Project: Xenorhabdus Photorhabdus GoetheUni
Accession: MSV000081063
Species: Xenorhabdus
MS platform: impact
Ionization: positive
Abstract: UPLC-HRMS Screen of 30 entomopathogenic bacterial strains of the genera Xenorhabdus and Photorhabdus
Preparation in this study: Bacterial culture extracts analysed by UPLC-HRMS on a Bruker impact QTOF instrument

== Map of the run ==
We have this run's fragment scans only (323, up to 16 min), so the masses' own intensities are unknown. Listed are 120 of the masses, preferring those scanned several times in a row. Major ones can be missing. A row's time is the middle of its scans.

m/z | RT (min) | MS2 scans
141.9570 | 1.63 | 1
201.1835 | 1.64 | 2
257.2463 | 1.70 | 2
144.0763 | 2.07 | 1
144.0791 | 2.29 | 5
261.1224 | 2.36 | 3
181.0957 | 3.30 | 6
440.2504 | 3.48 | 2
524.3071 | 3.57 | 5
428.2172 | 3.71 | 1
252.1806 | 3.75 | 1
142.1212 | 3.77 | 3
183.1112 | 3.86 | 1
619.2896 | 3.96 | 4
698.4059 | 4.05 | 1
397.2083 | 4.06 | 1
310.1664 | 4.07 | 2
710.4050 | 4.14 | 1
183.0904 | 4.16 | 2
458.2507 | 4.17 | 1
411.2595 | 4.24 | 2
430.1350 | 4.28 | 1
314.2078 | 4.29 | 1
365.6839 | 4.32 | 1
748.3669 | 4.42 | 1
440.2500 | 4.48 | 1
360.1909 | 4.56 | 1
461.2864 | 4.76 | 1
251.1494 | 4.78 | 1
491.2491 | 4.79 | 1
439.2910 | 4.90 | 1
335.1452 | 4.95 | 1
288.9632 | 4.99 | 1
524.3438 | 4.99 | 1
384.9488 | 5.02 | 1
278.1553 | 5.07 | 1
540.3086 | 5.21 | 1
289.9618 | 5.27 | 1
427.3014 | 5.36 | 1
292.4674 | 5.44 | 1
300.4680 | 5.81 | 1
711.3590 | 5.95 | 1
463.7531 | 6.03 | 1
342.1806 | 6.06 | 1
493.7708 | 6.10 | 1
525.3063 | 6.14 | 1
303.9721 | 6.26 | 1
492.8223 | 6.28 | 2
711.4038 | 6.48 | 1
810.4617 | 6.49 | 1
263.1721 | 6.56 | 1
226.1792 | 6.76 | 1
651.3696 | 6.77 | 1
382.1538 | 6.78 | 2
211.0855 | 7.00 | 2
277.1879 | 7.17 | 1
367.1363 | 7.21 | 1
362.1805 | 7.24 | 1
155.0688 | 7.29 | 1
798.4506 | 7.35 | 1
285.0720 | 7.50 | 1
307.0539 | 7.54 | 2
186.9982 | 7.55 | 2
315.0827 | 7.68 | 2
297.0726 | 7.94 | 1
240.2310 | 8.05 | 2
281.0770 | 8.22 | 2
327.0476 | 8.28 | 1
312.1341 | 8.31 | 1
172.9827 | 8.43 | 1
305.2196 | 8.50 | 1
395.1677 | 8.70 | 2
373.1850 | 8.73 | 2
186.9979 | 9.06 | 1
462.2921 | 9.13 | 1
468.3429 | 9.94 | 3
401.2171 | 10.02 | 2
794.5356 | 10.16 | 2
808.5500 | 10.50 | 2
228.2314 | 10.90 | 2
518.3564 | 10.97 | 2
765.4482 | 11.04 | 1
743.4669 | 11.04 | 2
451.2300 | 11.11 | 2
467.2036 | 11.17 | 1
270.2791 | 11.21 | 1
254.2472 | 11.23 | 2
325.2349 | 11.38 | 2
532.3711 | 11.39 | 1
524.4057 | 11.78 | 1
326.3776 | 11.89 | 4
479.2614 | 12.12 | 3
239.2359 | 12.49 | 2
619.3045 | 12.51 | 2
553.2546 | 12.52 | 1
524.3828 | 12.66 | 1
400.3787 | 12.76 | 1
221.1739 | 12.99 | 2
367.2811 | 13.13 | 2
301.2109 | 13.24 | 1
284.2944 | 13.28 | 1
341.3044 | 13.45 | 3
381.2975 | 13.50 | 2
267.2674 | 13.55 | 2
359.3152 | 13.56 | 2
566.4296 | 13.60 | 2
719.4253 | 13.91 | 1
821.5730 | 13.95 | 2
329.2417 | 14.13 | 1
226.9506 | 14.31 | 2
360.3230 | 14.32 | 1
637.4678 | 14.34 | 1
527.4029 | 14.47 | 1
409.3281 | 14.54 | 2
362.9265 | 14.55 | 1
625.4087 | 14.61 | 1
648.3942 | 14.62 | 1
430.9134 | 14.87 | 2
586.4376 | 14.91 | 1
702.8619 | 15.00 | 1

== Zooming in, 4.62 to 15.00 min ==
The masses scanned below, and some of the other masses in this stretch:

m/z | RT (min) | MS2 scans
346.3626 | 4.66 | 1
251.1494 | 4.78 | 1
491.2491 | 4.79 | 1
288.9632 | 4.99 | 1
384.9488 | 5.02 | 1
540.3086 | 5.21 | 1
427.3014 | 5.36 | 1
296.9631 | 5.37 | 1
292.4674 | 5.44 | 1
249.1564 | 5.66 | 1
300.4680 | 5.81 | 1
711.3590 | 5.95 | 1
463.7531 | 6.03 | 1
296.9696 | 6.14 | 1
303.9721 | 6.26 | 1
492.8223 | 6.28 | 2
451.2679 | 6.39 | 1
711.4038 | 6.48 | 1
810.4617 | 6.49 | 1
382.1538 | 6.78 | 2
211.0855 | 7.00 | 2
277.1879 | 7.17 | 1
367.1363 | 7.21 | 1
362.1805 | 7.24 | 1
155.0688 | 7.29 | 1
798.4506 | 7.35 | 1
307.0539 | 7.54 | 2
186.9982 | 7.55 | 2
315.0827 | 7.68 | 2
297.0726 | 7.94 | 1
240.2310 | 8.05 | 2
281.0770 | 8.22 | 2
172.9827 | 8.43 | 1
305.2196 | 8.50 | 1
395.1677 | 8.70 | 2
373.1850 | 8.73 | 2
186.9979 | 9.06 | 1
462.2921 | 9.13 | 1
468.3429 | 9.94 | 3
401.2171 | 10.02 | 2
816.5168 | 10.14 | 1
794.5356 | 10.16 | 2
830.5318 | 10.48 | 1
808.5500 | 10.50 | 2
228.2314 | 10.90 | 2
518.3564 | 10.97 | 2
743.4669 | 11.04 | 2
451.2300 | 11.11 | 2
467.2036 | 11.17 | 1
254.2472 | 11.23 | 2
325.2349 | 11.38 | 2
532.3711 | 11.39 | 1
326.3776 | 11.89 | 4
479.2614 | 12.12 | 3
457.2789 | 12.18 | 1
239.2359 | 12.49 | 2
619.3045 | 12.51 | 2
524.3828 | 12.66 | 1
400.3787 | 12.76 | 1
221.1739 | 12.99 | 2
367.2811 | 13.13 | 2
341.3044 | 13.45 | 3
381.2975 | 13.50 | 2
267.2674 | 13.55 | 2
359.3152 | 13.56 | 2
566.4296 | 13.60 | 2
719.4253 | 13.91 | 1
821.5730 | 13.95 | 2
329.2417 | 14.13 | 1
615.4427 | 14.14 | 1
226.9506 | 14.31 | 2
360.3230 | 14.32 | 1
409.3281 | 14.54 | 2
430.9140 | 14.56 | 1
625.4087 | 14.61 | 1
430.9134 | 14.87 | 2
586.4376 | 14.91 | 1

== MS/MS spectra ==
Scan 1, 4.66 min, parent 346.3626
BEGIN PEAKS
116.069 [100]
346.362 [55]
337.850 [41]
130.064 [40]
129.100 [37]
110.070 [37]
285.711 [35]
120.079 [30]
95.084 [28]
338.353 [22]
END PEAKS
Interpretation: Fragments with one fitting formula: 116.069 C5H10NO2+. Formula: undetermined. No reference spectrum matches.

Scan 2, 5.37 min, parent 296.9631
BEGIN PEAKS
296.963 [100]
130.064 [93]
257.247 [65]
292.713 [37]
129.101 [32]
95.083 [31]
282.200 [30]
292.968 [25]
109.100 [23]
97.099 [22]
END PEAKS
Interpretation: Formula: undetermined. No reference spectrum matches.

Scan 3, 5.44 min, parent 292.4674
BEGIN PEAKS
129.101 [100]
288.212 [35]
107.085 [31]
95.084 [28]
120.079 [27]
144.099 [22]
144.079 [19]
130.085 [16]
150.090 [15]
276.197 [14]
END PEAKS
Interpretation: Formula: undetermined. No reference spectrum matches.

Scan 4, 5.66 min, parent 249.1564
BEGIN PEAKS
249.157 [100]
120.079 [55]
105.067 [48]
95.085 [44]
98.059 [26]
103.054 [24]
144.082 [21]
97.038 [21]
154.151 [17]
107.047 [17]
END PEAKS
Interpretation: Ion C12H22N2NaO2+, likely [M+Na]+ of C12H22N2O2; structure open. Another ion of the same compound would help confirm this. Estimated probability 0.77.
Peak assignments: m/z 95.085 C7H11+ | m/z 103.054 C8H7+ | m/z 249.157 C12H22N2NaO2+ (precursor)

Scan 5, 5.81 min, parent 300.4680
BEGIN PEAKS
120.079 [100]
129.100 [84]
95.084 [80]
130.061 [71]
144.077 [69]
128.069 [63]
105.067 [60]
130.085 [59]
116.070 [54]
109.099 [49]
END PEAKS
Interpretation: Formula: undetermined. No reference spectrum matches.

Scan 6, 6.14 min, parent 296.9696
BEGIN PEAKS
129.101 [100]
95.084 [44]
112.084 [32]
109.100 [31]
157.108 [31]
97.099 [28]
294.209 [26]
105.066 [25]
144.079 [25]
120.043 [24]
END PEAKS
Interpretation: Formula: undetermined. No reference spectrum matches.

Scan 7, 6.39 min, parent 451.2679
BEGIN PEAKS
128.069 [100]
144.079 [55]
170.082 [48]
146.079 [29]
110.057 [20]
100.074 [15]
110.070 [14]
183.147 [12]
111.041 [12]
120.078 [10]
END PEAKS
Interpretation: Fragments with one fitting formula: 146.079 C6H12NO3+. Ranked ion formulas (unconfirmed): C26H35N4O3+ 0.16. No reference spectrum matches.

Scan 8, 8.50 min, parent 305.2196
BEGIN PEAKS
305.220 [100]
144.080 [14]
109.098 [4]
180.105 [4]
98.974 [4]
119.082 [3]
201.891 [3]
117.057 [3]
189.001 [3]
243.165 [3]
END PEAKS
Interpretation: Ranked ion formulas (unconfirmed): C18H29N2O2+ 0.49. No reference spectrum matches.

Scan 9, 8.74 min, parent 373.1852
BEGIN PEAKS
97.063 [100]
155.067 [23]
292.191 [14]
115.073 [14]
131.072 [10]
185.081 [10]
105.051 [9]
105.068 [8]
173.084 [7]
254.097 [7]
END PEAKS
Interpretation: Ion C18H29O8+, likely [M+H]+ of C18H28O8; structure open. Another ion of the same compound would help confirm this. Estimated probability 0.78.
Peak assignments: m/z 97.063 C6H9O+ | m/z 105.068 C8H9+ | m/z 115.073 C6H11O2+ | m/z 185.081 C9H13O4+

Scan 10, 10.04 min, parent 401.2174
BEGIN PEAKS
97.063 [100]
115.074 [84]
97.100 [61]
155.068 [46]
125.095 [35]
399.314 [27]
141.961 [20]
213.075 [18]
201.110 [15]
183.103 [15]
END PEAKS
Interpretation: Ion formula probably C20H33O8+. Another ion of the same compound would help confirm this. Estimated probability 0.73.
Peak assignments: m/z 97.063 C6H9O+ | m/z 97.100 C7H13+ | m/z 115.074 C6H11O2+ | m/z 125.095 C8H13O+ | m/z 155.068 C8H11O3+ | m/z 201.110 C10H17O4+ | m/z 213.075 C10H13O5+

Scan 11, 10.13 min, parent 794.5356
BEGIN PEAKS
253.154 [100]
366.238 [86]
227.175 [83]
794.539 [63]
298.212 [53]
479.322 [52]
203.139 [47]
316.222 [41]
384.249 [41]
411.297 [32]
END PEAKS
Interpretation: [M+H]+ of C40H71N7O9; probably Taxlllaid C, CC(C)CCC(=O)NC1C(=O)NC(C)C(=O)NC(CC(C)C)C(=O)NC(CC(C)C)C(=O)NC(CC(C)C)C(=O)NC(CC(C)C)C(=O)NC(C)C(=O)OC1C or a near isomer. Estimated probability 0.86. Likely class: Peptidomimetics.
Peak assignments: m/z 203.139 C9H19N2O3+ | m/z 227.175 C12H23N2O2+ | m/z 794.539 C40H72N7O9+ (precursor)
Possible structures for C40H71N7O9 [M+H]+ (probability): Taxlllaid C, CC(C)CCC(=O)NC1C(=O)NC(C)C(=O)NC(CC(C)C)C(=O)NC(CC(C)C)C(=O)NC(CC(C)C)C(=O)NC(CC(C)C)C(=O)NC(C)C(=O)OC1C: 24% | CCC(C)CC(=O)NC1C(=O)NC(C)C(=O)NC(CC(C)C)C(=O)NC(CC(C)C)C(=O)NC(CC(C)C)C(=O)NC(CC(C)C)C(=O)NC(C)C(=O)OC1C: 4% | none of these: 72%

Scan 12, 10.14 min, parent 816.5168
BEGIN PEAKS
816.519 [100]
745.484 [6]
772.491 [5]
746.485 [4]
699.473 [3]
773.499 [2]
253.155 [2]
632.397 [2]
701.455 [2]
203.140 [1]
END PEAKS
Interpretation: Elutes with scan 11, and together they fit one molecule, C40H71N7O9, as [M+H]+ there and [M+Na]+ here. [M+Na]+ of C40H71N7O9; probably Taxlllaid C, CC(C)CCC(=O)NC1C(=O)NC(C)C(=O)NC(CC(C)C)C(=O)NC(CC(C)C)C(=O)NC(CC(C)C)C(=O)NC(CC(C)C)C(=O)NC(C)C(=O)OC1C or a near isomer. Estimated probability 0.80. Likely class: Peptidomimetics. Another ion of the same compound would help confirm this.

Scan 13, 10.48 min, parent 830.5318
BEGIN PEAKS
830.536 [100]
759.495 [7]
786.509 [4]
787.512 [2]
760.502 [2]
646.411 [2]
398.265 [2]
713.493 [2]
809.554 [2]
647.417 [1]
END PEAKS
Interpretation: [M+Na]+ of C41H73N7O9; probably taxlllaid A, CC(C)CCCC(=O)NC1C(=O)NC(C)C(=O)NC(CC(C)C)C(=O)NC(CC(C)C)C(=O)NC(CC(C)C)C(=O)NC(CC(C)C)C(=O)NC(C)C(=O)OC1C or a near isomer. Estimated probability 0.85. Likely class: Peptidomimetics. Another ion of the same compound would help confirm this.

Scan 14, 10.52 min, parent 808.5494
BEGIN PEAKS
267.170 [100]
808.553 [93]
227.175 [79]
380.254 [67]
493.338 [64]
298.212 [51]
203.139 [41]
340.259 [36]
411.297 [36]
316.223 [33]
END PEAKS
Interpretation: Elutes with scan 13, and the two masses fit one molecule, C41H73N7O9, as [M+Na]+ there and [M+H]+ here. C41H73N7O9, seen as [M+H]+. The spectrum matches taxlllaid A, CC(C)CCCC(=O)NC1C(=O)NC(C)C(=O)NC(CC(C)C)C(=O)NC(CC(C)C)C(=O)NC(CC(C)C)C(=O)NC(CC(C)C)C(O)=NC(C)C(=O)OC1C (MSI level 2). A positional isomer or stereoisomer could give the same spectrum. (Organic acids and derivatives > Peptidomimetics).
Peak assignments: m/z 203.139 C9H19N2O3+ | m/z 808.553 C41H74N7O9+ (precursor)

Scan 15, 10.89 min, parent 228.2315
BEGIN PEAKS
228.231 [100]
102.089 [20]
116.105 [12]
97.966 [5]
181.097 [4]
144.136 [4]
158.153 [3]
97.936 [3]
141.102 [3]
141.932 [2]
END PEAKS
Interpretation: Ion C14H30NO+, likely [M+H]+ of C14H29NO; structure open. Estimated probability 0.77.
Peak assignments: m/z 102.089 C5H12NO+ | m/z 116.105 C6H14NO+ | m/z 144.136 C8H18NO+ loss of C6H12 | m/z 158.153 C9H20NO+ loss of C5H10 | m/z 228.231 C14H30NO+ (precursor)
Possible structures for C14H29NO [M+H]+ (probability): NN-Dimethyllauramide, CCCCCCCCCCCC(=O)N(C)C: 40% | Tetradecanamide, CCCCCCCCCCCCCC(N)=O: 5% | none of these: 55%

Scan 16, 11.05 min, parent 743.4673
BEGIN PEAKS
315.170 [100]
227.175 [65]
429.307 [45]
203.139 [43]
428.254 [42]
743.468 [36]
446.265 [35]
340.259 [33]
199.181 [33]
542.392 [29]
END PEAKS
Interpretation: Formula: undetermined. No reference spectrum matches.

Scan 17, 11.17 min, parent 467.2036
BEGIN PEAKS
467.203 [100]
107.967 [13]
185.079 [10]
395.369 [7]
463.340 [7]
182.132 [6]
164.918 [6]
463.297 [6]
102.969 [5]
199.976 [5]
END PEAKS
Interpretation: Formula: undetermined. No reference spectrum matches.

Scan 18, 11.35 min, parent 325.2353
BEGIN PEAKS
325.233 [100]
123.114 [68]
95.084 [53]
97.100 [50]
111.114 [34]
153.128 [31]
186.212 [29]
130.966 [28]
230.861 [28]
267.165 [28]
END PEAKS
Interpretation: Ion formula probably C19H33O4+. This spectrum alone may not be enough to confirm it. Much of the strong signal is not assigned to this ion.

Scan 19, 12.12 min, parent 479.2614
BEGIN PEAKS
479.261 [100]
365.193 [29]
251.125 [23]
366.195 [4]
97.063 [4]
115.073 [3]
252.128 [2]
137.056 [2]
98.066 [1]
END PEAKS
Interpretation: Ion formula probably C24H40NaO8+. Another ion of the same compound would help confirm this. Estimated probability 0.78.
Peak assignments: m/z 115.073 C6H11O2+ | m/z 137.056 C6H10NaO2+ | m/z 479.261 C24H40NaO8+ (precursor)

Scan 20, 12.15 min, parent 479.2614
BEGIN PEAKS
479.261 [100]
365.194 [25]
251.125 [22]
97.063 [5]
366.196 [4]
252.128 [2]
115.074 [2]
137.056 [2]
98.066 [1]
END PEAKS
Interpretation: Ion formula probably C24H40NaO8+. Another ion of the same compound would help confirm this. Estimated probability 0.77.
Peak assignments: m/z 115.074 C6H11O2+ | m/z 137.056 C6H10NaO2+ | m/z 479.261 C24H40NaO8+ (precursor)

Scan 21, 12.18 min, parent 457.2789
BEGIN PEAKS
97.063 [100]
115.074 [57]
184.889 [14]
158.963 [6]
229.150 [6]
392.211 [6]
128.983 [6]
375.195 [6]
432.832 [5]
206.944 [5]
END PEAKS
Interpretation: Ion formula probably C24H41O8+. Another ion of the same compound would help confirm this. Estimated probability 0.71.
Peak assignments: m/z 97.063 C6H9O+ | m/z 115.074 C6H11O2+ | m/z 375.195 C18H31O8+ loss of C6H10

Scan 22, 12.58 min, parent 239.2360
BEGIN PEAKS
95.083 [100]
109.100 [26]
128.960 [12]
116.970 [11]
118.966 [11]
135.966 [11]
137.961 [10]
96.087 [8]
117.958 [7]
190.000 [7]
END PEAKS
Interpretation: Ion formula probably C16H31O+. Estimated probability 0.84.
Peak assignments: m/z 95.083 C7H11+ | m/z 109.100 C8H13+
Possible structures for C16H30O [M+H]+ (probability): Muscone, CC1CCCCCCCCCCCCC(=O)C1: 47% | none of these: 53%

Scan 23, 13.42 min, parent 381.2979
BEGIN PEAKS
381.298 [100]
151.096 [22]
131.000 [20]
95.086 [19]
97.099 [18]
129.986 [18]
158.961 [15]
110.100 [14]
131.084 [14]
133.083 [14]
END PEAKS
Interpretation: Ion formula probably C21H42NaO4+. Another ion of the same compound would help confirm this. Much of the strong signal is not assigned to this ion.

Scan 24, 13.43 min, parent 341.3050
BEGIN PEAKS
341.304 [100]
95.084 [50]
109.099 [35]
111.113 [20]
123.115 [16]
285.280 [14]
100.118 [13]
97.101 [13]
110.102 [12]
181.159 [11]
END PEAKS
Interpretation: Ion formula probably C21H41O3+.

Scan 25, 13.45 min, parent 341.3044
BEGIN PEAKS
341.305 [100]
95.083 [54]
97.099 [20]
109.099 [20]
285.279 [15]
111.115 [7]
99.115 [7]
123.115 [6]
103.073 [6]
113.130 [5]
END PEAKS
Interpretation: Ion formula C21H41O3+; adduct and structure open. Estimated probability 1.00. Likely class: Glycerolipids.
Peak assignments: m/z 97.099 C7H13+ | m/z 99.115 C7H15+ | m/z 103.073 C5H11O2+ | m/z 109.099 C8H13+ | m/z 111.115 C8H15+ | m/z 113.130 C8H17+ | m/z 123.115 C9H15+ | m/z 285.279 C18H37O2+ loss of C3H4O | m/z 341.305 C21H41O3+ (precursor)

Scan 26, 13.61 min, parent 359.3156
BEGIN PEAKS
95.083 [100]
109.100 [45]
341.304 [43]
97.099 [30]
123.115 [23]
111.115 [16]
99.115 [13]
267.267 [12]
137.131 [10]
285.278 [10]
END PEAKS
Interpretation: Lipid MG 18:0 (C21H42O4, [M+H]+); chains and positions are not fixed. Estimated probability 0.90.
Peak assignments: m/z 95.083 C7H11+ | m/z 97.099 C7H13+ | m/z 99.115 C7H15+ | m/z 109.100 C8H13+ | m/z 111.115 C8H15+ | m/z 123.115 C9H15+ | m/z 137.131 C10H17+ | m/z 267.267 C18H35O+ loss of C3H8O3 | m/z 285.278 C18H37O2+ loss of C3H6O2 | m/z 341.304 C21H41O3+ loss of H2O

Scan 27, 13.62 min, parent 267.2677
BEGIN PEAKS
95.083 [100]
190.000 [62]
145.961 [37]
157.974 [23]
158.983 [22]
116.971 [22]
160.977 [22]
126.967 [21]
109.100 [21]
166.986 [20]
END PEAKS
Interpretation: Ion formula probably C18H35O+. A better scan would help confirm this. Much of the strong signal is not assigned to this ion.

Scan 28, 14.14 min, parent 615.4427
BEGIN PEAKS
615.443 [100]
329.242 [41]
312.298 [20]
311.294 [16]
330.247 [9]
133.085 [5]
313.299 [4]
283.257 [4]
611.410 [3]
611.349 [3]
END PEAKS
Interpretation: Tentatively CCCCCCCCCCCCCCCCCC(=O)OCCOCCOCCOCCOCCOCCOCCO or a related isomer (C32H64O9, [M+Na]+). Estimated probability 0.53. Likely class: Fatty Acyls. Another ion of the same compound would help confirm this.
Peak assignments: m/z 311.294 C20H39O2+ | m/z 615.443 C32H64NaO9+ (precursor)

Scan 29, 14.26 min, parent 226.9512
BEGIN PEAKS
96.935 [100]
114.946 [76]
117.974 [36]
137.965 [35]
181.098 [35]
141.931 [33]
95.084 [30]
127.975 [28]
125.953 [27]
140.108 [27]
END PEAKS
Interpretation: Formula: undetermined. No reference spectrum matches.

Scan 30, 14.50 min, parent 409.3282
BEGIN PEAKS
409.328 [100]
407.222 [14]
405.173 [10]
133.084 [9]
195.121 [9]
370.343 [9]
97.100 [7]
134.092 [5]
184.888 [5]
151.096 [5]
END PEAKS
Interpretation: Ion formula probably C23H46NaO4+. Another ion of the same compound would help confirm this.

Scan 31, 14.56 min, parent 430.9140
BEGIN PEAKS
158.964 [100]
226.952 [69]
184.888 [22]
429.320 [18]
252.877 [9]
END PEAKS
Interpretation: Reads as salt cluster ion. Estimated probability 0.80.

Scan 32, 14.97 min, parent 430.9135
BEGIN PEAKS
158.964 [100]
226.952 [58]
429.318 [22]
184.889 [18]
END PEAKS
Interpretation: Reads as salt cluster ion. Estimated probability 0.80.

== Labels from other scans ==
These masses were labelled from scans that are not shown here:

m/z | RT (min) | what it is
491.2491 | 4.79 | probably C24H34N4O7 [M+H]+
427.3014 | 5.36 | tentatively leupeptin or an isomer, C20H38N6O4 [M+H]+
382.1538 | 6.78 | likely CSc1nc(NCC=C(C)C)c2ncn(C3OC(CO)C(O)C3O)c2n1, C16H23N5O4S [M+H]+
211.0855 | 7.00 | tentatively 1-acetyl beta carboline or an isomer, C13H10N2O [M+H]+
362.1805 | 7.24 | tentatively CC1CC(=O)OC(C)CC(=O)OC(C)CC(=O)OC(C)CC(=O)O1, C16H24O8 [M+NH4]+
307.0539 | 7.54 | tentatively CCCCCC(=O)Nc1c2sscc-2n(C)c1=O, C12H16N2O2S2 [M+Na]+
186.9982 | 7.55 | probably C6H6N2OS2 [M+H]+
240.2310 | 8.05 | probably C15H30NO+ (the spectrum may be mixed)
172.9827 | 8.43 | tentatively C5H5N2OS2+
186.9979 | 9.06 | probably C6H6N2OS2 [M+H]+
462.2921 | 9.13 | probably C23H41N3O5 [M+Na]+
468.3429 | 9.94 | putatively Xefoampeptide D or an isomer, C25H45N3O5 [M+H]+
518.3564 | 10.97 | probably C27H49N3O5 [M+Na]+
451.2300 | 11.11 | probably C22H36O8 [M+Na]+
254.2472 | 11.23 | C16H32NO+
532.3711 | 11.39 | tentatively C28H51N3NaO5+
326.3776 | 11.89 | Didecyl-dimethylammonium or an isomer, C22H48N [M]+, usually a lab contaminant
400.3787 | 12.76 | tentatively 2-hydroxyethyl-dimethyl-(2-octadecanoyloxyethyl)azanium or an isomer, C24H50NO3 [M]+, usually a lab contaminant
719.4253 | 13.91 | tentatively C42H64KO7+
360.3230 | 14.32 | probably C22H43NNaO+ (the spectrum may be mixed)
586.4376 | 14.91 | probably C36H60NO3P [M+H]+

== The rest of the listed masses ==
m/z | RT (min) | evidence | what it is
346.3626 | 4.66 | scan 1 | not assigned
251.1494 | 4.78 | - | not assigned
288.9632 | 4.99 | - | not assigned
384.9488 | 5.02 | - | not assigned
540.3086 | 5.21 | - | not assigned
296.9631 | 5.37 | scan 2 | not assigned
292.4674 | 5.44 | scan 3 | not assigned
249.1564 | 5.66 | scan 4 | probably C12H22N2O2 [M+Na]+
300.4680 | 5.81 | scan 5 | not assigned
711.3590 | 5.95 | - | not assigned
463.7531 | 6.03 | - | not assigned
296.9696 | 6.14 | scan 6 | not assigned
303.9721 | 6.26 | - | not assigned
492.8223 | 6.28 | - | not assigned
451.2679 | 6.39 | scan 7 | not assigned
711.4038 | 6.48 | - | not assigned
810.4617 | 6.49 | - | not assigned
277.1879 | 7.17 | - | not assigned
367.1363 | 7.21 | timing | probably [M+Na]+ of the molecule that gives 362.1805 (tentatively CC1CC(=O)OC(C)CC(=O)OC(C)CC(=O)OC(C)CC(=O)O1)
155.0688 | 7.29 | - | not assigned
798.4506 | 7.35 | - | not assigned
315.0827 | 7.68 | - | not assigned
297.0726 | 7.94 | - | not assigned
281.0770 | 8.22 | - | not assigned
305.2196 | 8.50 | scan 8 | not assigned
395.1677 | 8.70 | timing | probably [M+Na]+ of the molecule that gives 373.1850 (C18H28O8)
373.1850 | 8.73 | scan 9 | probably C18H28O8 [M+H]+
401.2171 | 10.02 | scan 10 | tentatively C20H33O8+
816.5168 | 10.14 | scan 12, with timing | probably [M+Na]+ of the molecule that gives 794.5356 (likely Taxlllaid C or an isomer)
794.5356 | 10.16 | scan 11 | likely Taxlllaid C or an isomer, C40H71N7O9 [M+H]+
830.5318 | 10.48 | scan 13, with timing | probably [M+Na]+ of the molecule that gives 808.5500 (putatively taxlllaid A or an isomer)
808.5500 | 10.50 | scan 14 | putatively taxlllaid A or an isomer, C41H73N7O9 [M+H]+
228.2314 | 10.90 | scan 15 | probably C14H29NO [M+H]+
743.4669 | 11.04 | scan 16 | not assigned
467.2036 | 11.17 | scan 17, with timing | probably [M+K]+ of the molecule that gives 451.2300 (C22H36O8)
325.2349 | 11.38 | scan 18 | tentatively C19H33O4+ (the spectrum may be mixed)
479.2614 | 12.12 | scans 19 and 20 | tentatively C24H40NaO8+
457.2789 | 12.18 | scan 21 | tentatively C24H41O8+
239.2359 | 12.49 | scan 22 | tentatively C16H31O+
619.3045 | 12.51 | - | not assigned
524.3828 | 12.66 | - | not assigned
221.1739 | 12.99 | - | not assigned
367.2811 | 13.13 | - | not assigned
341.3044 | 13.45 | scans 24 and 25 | tentatively C21H41O3+
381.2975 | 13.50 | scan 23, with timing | probably [M+Na]+ of the molecule that gives 359.3152 (MG 18:0)
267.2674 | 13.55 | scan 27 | tentatively C18H35O+ (the spectrum may be mixed)
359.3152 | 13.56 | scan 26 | MG 18:0, C21H42O4 [M+H]+
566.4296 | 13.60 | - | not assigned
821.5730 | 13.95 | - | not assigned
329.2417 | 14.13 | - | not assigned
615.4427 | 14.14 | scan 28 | tentatively CCCCCCCCCCCCCCCCCC(=O)OCCOCCOCCOCCOCCOCCOCCO or an isomer, C32H64O9 [M+Na]+, usually a lab contaminant
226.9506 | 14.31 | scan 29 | not assigned
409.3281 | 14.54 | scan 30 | tentatively C23H46NaO4+
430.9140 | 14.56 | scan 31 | probably a salt cluster ion
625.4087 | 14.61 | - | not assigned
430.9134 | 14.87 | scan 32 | probably a salt cluster ion

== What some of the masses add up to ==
- At 7.24 min, 2 masses probably come from one molecule, tentatively CC1CC(=O)OC(C)CC(=O)OC(C)CC(=O)OC(C)CC(=O)O1 (C16H24O8): 362.1805 [M+NH4]+ and 367.1363 [M+Na]+.
- At 8.73 min, 2 masses probably come from one molecule, C18H28O8: 373.1850 [M+H]+ and 395.1677 [M+Na]+.
- At 10.16 min, 2 masses probably come from one molecule, likely Taxlllaid C or an isomer (C40H71N7O9): 794.5356 [M+H]+ and 816.5168 [M+Na]+.
- At 10.50 min, 2 masses probably come from one molecule, putatively taxlllaid A or an isomer (C41H73N7O9): 808.5500 [M+H]+ and 830.5318 [M+Na]+.
- At 11.11 min, 2 masses probably come from one molecule, C22H36O8: 451.2300 [M+Na]+ and 467.2036 [M+K]+.
- At 13.56 min, 2 masses probably come from one molecule, MG 18:0 (C21H42O4): 359.3152 [M+H]+ and 381.2975 [M+Na]+.